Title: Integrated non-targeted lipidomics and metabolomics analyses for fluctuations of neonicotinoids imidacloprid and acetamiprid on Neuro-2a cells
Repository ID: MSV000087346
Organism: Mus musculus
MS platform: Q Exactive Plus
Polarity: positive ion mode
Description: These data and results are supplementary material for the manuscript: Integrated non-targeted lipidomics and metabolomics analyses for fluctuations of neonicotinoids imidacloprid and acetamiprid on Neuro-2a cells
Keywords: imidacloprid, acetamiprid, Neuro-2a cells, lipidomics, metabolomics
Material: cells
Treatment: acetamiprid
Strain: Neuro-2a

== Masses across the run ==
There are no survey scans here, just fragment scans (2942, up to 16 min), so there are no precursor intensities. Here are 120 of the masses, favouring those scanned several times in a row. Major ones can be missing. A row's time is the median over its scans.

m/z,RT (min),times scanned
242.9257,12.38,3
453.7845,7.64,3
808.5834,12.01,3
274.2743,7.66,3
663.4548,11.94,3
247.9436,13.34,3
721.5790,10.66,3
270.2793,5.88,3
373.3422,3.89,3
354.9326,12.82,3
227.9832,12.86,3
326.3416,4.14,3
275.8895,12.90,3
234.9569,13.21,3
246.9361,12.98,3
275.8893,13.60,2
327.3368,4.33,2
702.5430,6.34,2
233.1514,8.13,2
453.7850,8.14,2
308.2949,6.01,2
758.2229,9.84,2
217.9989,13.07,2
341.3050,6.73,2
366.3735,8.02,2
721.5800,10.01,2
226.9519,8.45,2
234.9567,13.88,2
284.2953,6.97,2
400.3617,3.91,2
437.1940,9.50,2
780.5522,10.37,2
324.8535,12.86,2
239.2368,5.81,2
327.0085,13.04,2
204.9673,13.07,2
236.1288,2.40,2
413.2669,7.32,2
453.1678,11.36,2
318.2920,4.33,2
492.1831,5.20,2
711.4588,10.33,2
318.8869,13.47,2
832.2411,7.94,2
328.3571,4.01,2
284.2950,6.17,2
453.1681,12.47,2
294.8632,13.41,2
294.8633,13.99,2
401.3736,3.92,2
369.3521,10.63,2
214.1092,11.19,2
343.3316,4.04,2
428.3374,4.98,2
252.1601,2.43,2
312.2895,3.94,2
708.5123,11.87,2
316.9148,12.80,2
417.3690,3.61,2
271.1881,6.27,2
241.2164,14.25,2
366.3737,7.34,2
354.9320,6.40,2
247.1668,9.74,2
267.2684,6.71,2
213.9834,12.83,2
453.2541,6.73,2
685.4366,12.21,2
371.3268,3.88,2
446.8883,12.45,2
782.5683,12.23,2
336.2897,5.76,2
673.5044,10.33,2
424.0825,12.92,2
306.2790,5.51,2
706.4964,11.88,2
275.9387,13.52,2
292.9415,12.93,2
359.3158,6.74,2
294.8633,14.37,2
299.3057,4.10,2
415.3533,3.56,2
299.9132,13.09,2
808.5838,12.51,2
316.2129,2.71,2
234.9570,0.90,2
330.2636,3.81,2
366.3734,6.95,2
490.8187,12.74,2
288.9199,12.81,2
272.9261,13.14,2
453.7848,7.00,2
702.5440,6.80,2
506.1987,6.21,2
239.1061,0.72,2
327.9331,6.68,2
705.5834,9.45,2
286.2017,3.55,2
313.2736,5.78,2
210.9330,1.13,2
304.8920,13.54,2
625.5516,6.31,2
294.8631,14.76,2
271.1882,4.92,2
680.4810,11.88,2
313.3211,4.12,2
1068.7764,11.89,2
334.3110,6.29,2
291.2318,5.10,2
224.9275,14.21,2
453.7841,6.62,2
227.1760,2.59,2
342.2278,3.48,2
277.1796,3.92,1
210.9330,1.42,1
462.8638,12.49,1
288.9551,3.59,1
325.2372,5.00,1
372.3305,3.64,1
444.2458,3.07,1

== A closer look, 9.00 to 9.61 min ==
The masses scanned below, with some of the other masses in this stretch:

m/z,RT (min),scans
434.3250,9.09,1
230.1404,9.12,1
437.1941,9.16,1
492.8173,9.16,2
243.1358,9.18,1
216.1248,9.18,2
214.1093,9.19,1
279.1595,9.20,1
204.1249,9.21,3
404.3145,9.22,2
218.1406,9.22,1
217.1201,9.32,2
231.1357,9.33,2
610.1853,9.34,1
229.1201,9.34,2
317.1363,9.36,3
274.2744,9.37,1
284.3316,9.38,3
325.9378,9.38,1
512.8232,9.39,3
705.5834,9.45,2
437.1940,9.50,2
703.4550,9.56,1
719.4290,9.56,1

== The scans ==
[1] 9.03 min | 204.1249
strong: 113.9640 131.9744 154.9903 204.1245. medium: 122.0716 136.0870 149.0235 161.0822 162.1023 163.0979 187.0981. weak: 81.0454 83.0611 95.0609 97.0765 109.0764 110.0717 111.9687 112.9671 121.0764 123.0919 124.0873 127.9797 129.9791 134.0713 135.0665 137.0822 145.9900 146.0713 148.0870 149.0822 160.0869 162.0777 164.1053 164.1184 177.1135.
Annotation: Best ion formula, uncertain: C10H14N5+. The call may need more than this one scan. Some main peaks are unassigned, so the spectrum may be mixed.

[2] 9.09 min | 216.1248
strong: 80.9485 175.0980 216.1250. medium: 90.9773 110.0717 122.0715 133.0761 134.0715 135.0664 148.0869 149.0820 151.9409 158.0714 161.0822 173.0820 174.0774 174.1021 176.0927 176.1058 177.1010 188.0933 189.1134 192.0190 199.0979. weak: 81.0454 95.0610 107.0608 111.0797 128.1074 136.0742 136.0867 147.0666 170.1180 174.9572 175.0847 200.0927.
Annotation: Best ion formula, uncertain: C11H14N5+. The call may need more than this one scan.
Annotated peaks: m/z 81.0454 C4H5N2+ (loss of C7H9N3) | m/z 95.0610 C5H7N2+ (loss of C6H7N3) | m/z 107.0608 C6H7N2+ (loss of C5H7N3) | m/z 110.0717 C5H8N3+ (loss of C6H6N2) | m/z 122.0715 C6H8N3+ (loss of C5H6N2) | m/z 133.0761 C8H9N2+ (loss of C3H5N3) | m/z 134.0715 C7H8N3+ (loss of C4H6N2) | m/z 135.0664 C6H7N4+ (loss of C5H7N) | m/z 136.0742 C6H8N4+• | m/z 136.0867 C7H10N3+ (loss of C4H4N2) | m/z 147.0666 C7H7N4+ (loss of C4H7N) | m/z 148.0869 C8H10N3+ (loss of C3H4N2) | m/z 149.0820 C7H9N4+ (loss of C4H5N) | m/z 158.0714 C9H8N3+ (loss of C2H6N2) | m/z 161.0822 C8H9N4+ (loss of C3H5N) | m/z 173.0820 C9H9N4+ (loss of C2H5N) | m/z 174.0774 C8H8N5+ (loss of C3H6) | m/z 175.0980 C9H11N4+ (loss of C2H3N) | m/z 176.1058 C9H12N4+• | m/z 188.0933 C9H10N5+ (loss of C2H4) | m/z 189.1134 C10H13N4+ (loss of HCN) | m/z 199.0979 C11H11N4+ (loss of NH3) | m/z 216.1250 precursor

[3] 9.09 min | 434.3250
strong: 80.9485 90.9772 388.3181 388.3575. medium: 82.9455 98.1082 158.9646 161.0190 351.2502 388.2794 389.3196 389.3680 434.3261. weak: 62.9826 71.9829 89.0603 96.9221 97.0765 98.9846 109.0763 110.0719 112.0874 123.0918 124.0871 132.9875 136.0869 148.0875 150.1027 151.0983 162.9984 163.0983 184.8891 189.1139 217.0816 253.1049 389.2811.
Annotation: Fragments with one fitting formula: 151.0983 C7H11N4+, 150.1027 C8H12N3+, 124.0871 C6H10N3+, 112.0874 C5H10N3+, 109.0763 C6H9N2+, 89.0603 C4H9O2+.

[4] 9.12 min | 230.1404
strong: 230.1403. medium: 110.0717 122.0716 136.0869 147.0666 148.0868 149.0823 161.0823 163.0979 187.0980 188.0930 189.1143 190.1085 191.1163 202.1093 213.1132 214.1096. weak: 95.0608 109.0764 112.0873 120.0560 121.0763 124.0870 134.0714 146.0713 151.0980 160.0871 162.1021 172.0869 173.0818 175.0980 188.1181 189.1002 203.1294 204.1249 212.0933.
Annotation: Best ion formula, uncertain: C12H16N5+.
Annotated peaks: m/z 95.0608 C5H7N2+ (loss of C7H9N3) | m/z 109.0764 C6H9N2+ (loss of C6H7N3) | m/z 110.0717 C5H8N3+ (loss of C7H8N2) | m/z 112.0873 C5H10N3+ (loss of C7H6N2) | m/z 120.0560 C6H6N3+ (loss of C6H10N2) | m/z 121.0763 C7H9N2+ (loss of C5H7N3) | m/z 122.0716 C6H8N3+ (loss of C6H8N2) | m/z 124.0870 C6H10N3+ (loss of C6H6N2) | m/z 134.0714 C7H8N3+ (loss of C5H8N2) | m/z 136.0869 C7H10N3+ (loss of C5H6N2) | m/z 146.0713 C8H8N3+ (loss of C4H8N2) | m/z 147.0666 C7H7N4+ (loss of C5H9N) | m/z 148.0868 C8H10N3+ (loss of C4H6N2) | m/z 149.0823 C7H9N4+ (loss of C5H7N) | m/z 151.0980 C7H11N4+ (loss of C5H5N) | m/z 160.0871 C9H10N3+ (loss of C3H6N2) | m/z 161.0823 C8H9N4+ (loss of C4H7N) | m/z 163.0979 C8H11N4+ (loss of C4H5N) | m/z 172.0869 C10H10N3+ (loss of C2H6N2) | m/z 175.0980 C9H11N4+ (loss of C3H5N) | m/z 187.0980 C10H11N4+ (loss of C2H5N) | m/z 188.0930 C9H10N5+ (loss of C3H6) | m/z 188.1181 C11H14N3+ (loss of CH2N2) | m/z 189.1143 C10H13N4+ (loss of C2H3N) | m/z 190.1085 C9H12N5+ (loss of C3H4) | m/z 191.1163 C9H13N5+• | m/z 202.1093 C10H12N5+ (loss of C2H4) | m/z 203.1294 C11H15N4+ (loss of HCN) | m/z 204.1249 C10H14N5+ (loss of C2H2) | m/z 213.1132 C12H13N4+ (loss of NH3) | m/z 214.1096 C11H12N5+ (loss of CH4) | m/z 230.1403 precursor

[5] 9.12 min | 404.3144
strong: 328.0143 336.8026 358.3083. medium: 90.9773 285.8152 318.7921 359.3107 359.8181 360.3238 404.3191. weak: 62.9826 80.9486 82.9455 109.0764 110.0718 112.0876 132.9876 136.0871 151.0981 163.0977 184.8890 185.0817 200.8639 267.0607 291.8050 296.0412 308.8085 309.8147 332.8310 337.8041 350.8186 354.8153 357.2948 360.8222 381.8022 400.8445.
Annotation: Fragments with one fitting formula: 110.0718 C5H8N3+, 109.0764 C6H9N2+.

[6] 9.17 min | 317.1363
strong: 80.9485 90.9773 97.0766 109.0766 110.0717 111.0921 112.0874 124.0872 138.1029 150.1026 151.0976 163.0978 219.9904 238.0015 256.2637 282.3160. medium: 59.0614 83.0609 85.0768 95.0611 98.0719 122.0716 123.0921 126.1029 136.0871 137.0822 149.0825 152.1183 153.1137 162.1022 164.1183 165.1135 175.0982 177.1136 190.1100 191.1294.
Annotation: Fragments with one fitting formula: 164.1183 C9H14N3+, 153.1137 C7H13N4+, 152.1183 C8H14N3+, 150.1026 C8H12N3+, 149.0825 C7H9N4+, 138.1029 C7H12N3+, 136.0871 C7H10N3+, 126.1029 C6H12N3+, 124.0872 C6H10N3+, 123.0921 C7H11N2+, 122.0716 C6H8N3+, 112.0874 C5H10N3+, 111.0921 C6H11N2+, 110.0717 C5H8N3+, 109.0766 C6H9N2+, 97.0766 C5H9N2+, 95.0611 C5H7N2+, 85.0768 C4H9N2+, 83.0609 C4H7N2+. Commonly read as 110.0717 (histidine immonium), though other structures fit.

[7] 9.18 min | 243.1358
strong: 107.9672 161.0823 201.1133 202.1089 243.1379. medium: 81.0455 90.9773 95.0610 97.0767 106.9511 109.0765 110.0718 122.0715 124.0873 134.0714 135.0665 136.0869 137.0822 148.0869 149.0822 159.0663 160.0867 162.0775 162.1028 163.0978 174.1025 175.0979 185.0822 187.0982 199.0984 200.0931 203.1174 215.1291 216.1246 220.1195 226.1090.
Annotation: Neutral losses: NH3 to 226.1090, HCN to 216.1246. Fragments with one fitting formula: 174.1025 C10H12N3+, 162.1028 C9H12N3+, 148.0869 C8H10N3+, 136.0869 C7H10N3+, 134.0714 C7H8N3+, 124.0873 C6H10N3+, 122.0715 C6H8N3+, 110.0718 C5H8N3+, 109.0765 C6H9N2+, 97.0767 C5H9N2+, 95.0610 C5H7N2+, 81.0455 C4H5N2+. Commonly read as 110.0718 (histidine immonium), though other structures fit.

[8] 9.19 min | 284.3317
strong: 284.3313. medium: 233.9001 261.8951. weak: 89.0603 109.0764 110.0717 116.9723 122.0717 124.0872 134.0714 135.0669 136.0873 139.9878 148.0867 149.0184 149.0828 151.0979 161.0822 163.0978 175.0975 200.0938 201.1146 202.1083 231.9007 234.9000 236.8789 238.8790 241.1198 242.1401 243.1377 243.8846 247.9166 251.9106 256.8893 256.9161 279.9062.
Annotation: Reads as inorganic or metal-containing ion. This scan alone may not settle the call.

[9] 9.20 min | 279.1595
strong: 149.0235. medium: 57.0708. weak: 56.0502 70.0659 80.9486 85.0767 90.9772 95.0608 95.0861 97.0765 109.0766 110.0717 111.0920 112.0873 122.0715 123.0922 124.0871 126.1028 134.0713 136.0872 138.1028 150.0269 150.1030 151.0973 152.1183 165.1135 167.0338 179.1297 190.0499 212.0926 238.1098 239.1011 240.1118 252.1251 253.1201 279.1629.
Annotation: C16H23O4+; most likely C16H22O4 as [M+H]+. No structure assigned. Class: Benzene and substituted derivatives.
Chance of each structure for C16H22O4 [M+H]+: Diisobutyl phthalate, CC(C)COC(=O)c1ccccc1C(=O)OCC(C)C: 0.10 | Octyl hydrogen phthalate, CCCCCCCCOC(=O)c1ccccc1C(=O)O: 0.07 | Dibutyl phthalate, CCCCOC(=O)c1ccccc1C(=O)OCCCC: 0.04 | something else: 0.79
Annotated peaks: m/z 57.0708 C4H9+ | m/z 149.0235 C8H5O3+ (loss of C8H18O) | m/z 279.1629 precursor

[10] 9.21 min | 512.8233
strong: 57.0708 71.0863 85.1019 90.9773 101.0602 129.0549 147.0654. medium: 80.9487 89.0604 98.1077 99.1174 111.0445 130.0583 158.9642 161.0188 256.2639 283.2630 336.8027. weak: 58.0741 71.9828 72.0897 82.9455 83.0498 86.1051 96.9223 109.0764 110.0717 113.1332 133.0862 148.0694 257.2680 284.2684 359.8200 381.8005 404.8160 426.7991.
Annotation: Fragments with one fitting formula: 133.0862 C6H13O3+, 129.0549 C6H9O3+, 111.0445 C6H7O2+, 101.0602 C5H9O2+, 99.1174 C7H15+, 89.0604 C4H9O2+, 85.1019 C6H13+, 71.0863 C5H11+, 57.0708 C4H9+. Commonly read as 89.0604 (polyethylene glycol unit), though other structures fit.

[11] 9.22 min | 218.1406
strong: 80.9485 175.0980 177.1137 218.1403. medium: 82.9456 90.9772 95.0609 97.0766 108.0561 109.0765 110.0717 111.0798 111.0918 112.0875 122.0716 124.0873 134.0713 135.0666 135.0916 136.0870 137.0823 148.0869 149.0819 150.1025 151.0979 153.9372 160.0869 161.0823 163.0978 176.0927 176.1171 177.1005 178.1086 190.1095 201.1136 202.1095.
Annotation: Best ion formula, uncertain: C11H16N5+.
Annotated peaks: m/z 95.0609 C5H7N2+ (loss of C6H9N3) | m/z 97.0766 C5H9N2+ (loss of C6H7N3) | m/z 108.0561 C5H6N3+ (loss of C6H10N2) | m/z 109.0765 C6H9N2+ (loss of C5H7N3) | m/z 110.0717 C5H8N3+ (loss of C6H8N2) | m/z 111.0918 C6H11N2+ (loss of C5H5N3) | m/z 112.0875 C5H10N3+ (loss of C6H6N2) | m/z 122.0716 C6H8N3+ (loss of C5H8N2) | m/z 124.0873 C6H10N3+ (loss of C5H6N2) | m/z 134.0713 C7H8N3+ (loss of C4H8N2) | m/z 135.0666 C6H7N4+ (loss of C5H9N) | m/z 135.0916 C8H11N2+ (loss of C3H5N3) | m/z 136.0870 C7H10N3+ (loss of C4H6N2) | m/z 137.0823 C6H9N4+ (loss of C5H7N) | m/z 148.0869 C8H10N3+ (loss of C3H6N2) | m/z 149.0819 C7H9N4+ (loss of C4H7N) | m/z 150.1025 C8H12N3+ (loss of C3H4N2) | m/z 151.0979 C7H11N4+ (loss of C4H5N) | m/z 160.0869 C9H10N3+ (loss of C2H6N2) | m/z 161.0823 C8H9N4+ (loss of C3H7N) | m/z 163.0978 C8H11N4+ (loss of C3H5N) | m/z 175.0980 C9H11N4+ (loss of C2H5N) | m/z 176.0927 C8H10N5+ (loss of C3H6) | m/z 178.1086 C8H12N5+ (loss of C3H4) | m/z 190.1095 C9H12N5+ (loss of C2H4) | m/z 201.1136 C11H13N4+ (loss of NH3) | m/z 202.1095 C10H12N5+ (loss of CH4) | m/z 218.1403 precursor

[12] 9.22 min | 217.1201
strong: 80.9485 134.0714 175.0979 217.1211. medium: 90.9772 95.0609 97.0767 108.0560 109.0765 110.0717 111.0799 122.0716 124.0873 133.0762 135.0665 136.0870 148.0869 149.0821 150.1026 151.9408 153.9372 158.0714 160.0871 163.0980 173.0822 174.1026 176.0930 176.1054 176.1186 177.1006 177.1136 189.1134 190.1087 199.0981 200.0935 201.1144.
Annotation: Best ion formula, uncertain: C10H13N6+. The call may need more than this one scan.
Annotated peaks: m/z 95.0609 C5H7N2+ (loss of C5H6N4) | m/z 97.0767 C5H9N2+ (loss of C5H4N4) | m/z 108.0560 C5H6N3+ (loss of C5H7N3) | m/z 109.0765 C6H9N2+ (loss of C4H4N4) | m/z 110.0717 C5H8N3+ (loss of C5H5N3) | m/z 122.0716 C6H8N3+ (loss of C4H5N3) | m/z 124.0873 C6H10N3+ (loss of C4H3N3) | m/z 133.0762 C8H9N2+ (loss of C2H4N4) | m/z 134.0714 C7H8N3+ (loss of C3H5N3) | m/z 135.0665 C6H7N4+ (loss of C4H6N2) | m/z 136.0870 C7H10N3+ (loss of C3H3N3) | m/z 148.0869 C8H10N3+ (loss of C2H3N3) | m/z 149.0821 C7H9N4+ (loss of C3H4N2) | m/z 150.1026 C8H12N3+ (loss of C2HN3) | m/z 158.0714 C9H8N3+ (loss of CH5N3) | m/z 160.0871 C9H10N3+ (loss of CH3N3) | m/z 163.0980 C8H11N4+ (loss of C2H2N2) | m/z 173.0822 C9H9N4+ (loss of CH4N2) | m/z 175.0979 C9H11N4+ (loss of CH2N2) | m/z 176.0930 C8H10N5+ (loss of C2H3N) | m/z 176.1054 C9H12N4+• | m/z 177.1006 C8H11N5+• | m/z 190.1087 C9H12N5+ (loss of HCN) | m/z 200.0935 C10H10N5+ (loss of NH3) | m/z 217.1211 precursor

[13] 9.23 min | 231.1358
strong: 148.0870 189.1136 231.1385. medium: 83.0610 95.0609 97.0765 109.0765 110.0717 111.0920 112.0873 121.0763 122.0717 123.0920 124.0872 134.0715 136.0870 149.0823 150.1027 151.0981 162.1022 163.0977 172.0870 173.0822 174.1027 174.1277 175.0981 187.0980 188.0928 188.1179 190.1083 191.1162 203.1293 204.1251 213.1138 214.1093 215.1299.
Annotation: Neutral losses: NH3 to 214.1093, HCN to 204.1251. Fragments with one fitting formula: 174.1277 C12H16N+, 174.1027 C10H12N3+, 172.0870 C10H10N3+, 150.1027 C8H12N3+, 148.0870 C8H10N3+, 136.0870 C7H10N3+, 134.0715 C7H8N3+, 124.0872 C6H10N3+, 123.0920 C7H11N2+, 122.0717 C6H8N3+, 112.0873 C5H10N3+, 111.0920 C6H11N2+, 110.0717 C5H8N3+, 109.0765 C6H9N2+, 97.0765 C5H9N2+, 95.0609 C5H7N2+, 83.0610 C4H7N2+. Commonly read as 110.0717 (histidine immonium), though other structures fit.

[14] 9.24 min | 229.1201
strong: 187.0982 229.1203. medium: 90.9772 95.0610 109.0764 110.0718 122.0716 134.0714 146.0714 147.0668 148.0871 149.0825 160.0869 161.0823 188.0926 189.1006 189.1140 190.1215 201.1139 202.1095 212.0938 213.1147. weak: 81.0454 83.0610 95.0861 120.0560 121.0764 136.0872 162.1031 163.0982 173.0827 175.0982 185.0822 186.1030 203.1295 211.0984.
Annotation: Best ion formula, uncertain: C11H13N6+. The call may need more than this one scan.
Annotated peaks: m/z 81.0454 C4H5N2+ (loss of C7H8N4) | m/z 83.0610 C4H7N2+ (loss of C7H6N4) | m/z 95.0610 C5H7N2+ (loss of C6H6N4) | m/z 95.0861 C7H11+ (loss of C4H2N6) | m/z 109.0764 C6H9N2+ (loss of C5H4N4) | m/z 110.0718 C5H8N3+ (loss of C6H5N3) | m/z 120.0560 C6H6N3+ (loss of C5H7N3) | m/z 121.0764 C7H9N2+ (loss of C4H4N4) | m/z 122.0716 C6H8N3+ (loss of C5H5N3) | m/z 134.0714 C7H8N3+ (loss of C4H5N3) | m/z 136.0872 C7H10N3+ (loss of C4H3N3) | m/z 146.0714 C8H8N3+ (loss of C3H5N3) | m/z 147.0668 C7H7N4+ (loss of C4H6N2) | m/z 148.0871 C8H10N3+ (loss of C3H3N3) | m/z 149.0825 C7H9N4+ (loss of C4H4N2) | m/z 160.0869 C9H10N3+ (loss of C2H3N3) | m/z 161.0823 C8H9N4+ (loss of C3H4N2) | m/z 162.1031 C9H12N3+ (loss of C2HN3) | m/z 163.0982 C8H11N4+ (loss of C3H2N2) | m/z 173.0827 C9H9N4+ (loss of C2H4N2) | m/z 175.0982 C9H11N4+ (loss of C2H2N2) | m/z 185.0822 C10H9N4+ (loss of CH4N2) | m/z 187.0982 C10H11N4+ (loss of CH2N2) | m/z 189.1140 C10H13N4+ (loss of CN2) | m/z 202.1095 C10H12N5+ (loss of HCN) | m/z 212.0938 C11H10N5+ (loss of NH3) | m/z 229.1203 precursor

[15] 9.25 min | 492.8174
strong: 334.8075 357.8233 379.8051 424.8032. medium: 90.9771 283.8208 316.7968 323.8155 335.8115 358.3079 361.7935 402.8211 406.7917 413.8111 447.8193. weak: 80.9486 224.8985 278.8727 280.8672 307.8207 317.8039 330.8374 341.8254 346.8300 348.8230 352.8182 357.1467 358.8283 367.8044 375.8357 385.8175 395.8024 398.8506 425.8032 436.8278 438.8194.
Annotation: Reads as inorganic or metal-containing ion.

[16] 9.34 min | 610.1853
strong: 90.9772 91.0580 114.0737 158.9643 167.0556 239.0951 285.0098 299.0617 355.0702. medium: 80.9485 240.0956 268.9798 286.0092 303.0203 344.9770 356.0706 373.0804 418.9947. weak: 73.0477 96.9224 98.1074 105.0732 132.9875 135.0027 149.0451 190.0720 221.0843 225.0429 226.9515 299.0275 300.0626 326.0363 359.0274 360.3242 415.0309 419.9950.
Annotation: Reads as siloxane background ion.

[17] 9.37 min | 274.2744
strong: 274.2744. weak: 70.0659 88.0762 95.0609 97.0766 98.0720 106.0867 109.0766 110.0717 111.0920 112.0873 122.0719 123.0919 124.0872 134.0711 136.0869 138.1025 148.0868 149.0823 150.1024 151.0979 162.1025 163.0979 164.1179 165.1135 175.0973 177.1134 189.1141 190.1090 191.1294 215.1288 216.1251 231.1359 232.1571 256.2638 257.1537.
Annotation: Best ion formula, uncertain: C16H36NO2+.

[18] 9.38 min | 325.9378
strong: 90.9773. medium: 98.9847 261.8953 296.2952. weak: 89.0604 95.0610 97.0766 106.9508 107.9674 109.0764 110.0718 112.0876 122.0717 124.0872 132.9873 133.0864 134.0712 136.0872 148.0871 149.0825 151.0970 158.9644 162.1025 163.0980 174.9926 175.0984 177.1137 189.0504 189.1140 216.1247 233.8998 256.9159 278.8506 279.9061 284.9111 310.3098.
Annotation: Fragments with one fitting formula: 89.0604 C4H9O2+.

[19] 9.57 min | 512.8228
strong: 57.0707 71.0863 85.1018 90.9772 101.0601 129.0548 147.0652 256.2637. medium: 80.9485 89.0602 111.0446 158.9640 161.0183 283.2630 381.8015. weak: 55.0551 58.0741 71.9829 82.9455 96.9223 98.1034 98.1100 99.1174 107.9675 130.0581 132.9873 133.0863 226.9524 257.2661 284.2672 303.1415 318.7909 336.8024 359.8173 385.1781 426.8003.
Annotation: Fragments with one fitting formula: 133.0863 C6H13O3+, 111.0446 C6H7O2+, 101.0601 C5H9O2+, 99.1174 C7H15+, 89.0602 C4H9O2+, 85.1018 C6H13+, 71.0863 C5H11+, 57.0707 C4H9+. Commonly read as 89.0602 (polyethylene glycol unit), though other structures fit.

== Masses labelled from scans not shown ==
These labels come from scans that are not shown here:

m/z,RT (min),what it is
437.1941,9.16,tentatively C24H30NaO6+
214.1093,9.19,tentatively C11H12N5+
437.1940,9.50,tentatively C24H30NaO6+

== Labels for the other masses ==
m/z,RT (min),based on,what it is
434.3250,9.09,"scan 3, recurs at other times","no label (perhaps background, or a peak's tail)"
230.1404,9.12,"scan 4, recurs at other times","tentatively C12H16N5+ (perhaps background, or a peak's tail)"
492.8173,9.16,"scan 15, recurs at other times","probably an inorganic or metal-containing ion (perhaps background, or a peak's tail)"
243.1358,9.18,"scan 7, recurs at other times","no label (perhaps background, or a peak's tail)"
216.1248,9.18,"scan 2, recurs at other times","tentatively C11H14N5+ (perhaps background, or a peak's tail)"
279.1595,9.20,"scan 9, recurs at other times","probably C16H22O4 [M+H]+ (perhaps background, or a peak's tail)"
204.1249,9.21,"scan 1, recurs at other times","tentatively C10H14N5+ (the spectrum may be mixed) (perhaps background, or a peak's tail)"
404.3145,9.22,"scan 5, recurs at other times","no label (perhaps background, or a peak's tail)"
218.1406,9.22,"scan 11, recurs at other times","tentatively C11H16N5+ (perhaps background, or a peak's tail)"
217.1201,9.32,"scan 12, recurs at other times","tentatively C10H13N6+ (perhaps background, or a peak's tail)"
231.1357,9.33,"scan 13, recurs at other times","no label (perhaps background, or a peak's tail)"
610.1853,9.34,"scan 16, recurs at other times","probably a siloxane background ion (perhaps background, or a peak's tail)"
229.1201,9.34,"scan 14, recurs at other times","tentatively C11H13N6+ (perhaps background, or a peak's tail)"
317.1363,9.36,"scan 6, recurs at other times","no label (perhaps background, or a peak's tail)"
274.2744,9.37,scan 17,tentatively C16H36NO2+
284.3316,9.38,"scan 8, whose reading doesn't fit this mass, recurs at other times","no label (perhaps background, or a peak's tail)"
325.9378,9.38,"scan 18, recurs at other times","no label (perhaps background, or a peak's tail)"
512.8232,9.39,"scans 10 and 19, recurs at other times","no label (perhaps background, or a peak's tail)"
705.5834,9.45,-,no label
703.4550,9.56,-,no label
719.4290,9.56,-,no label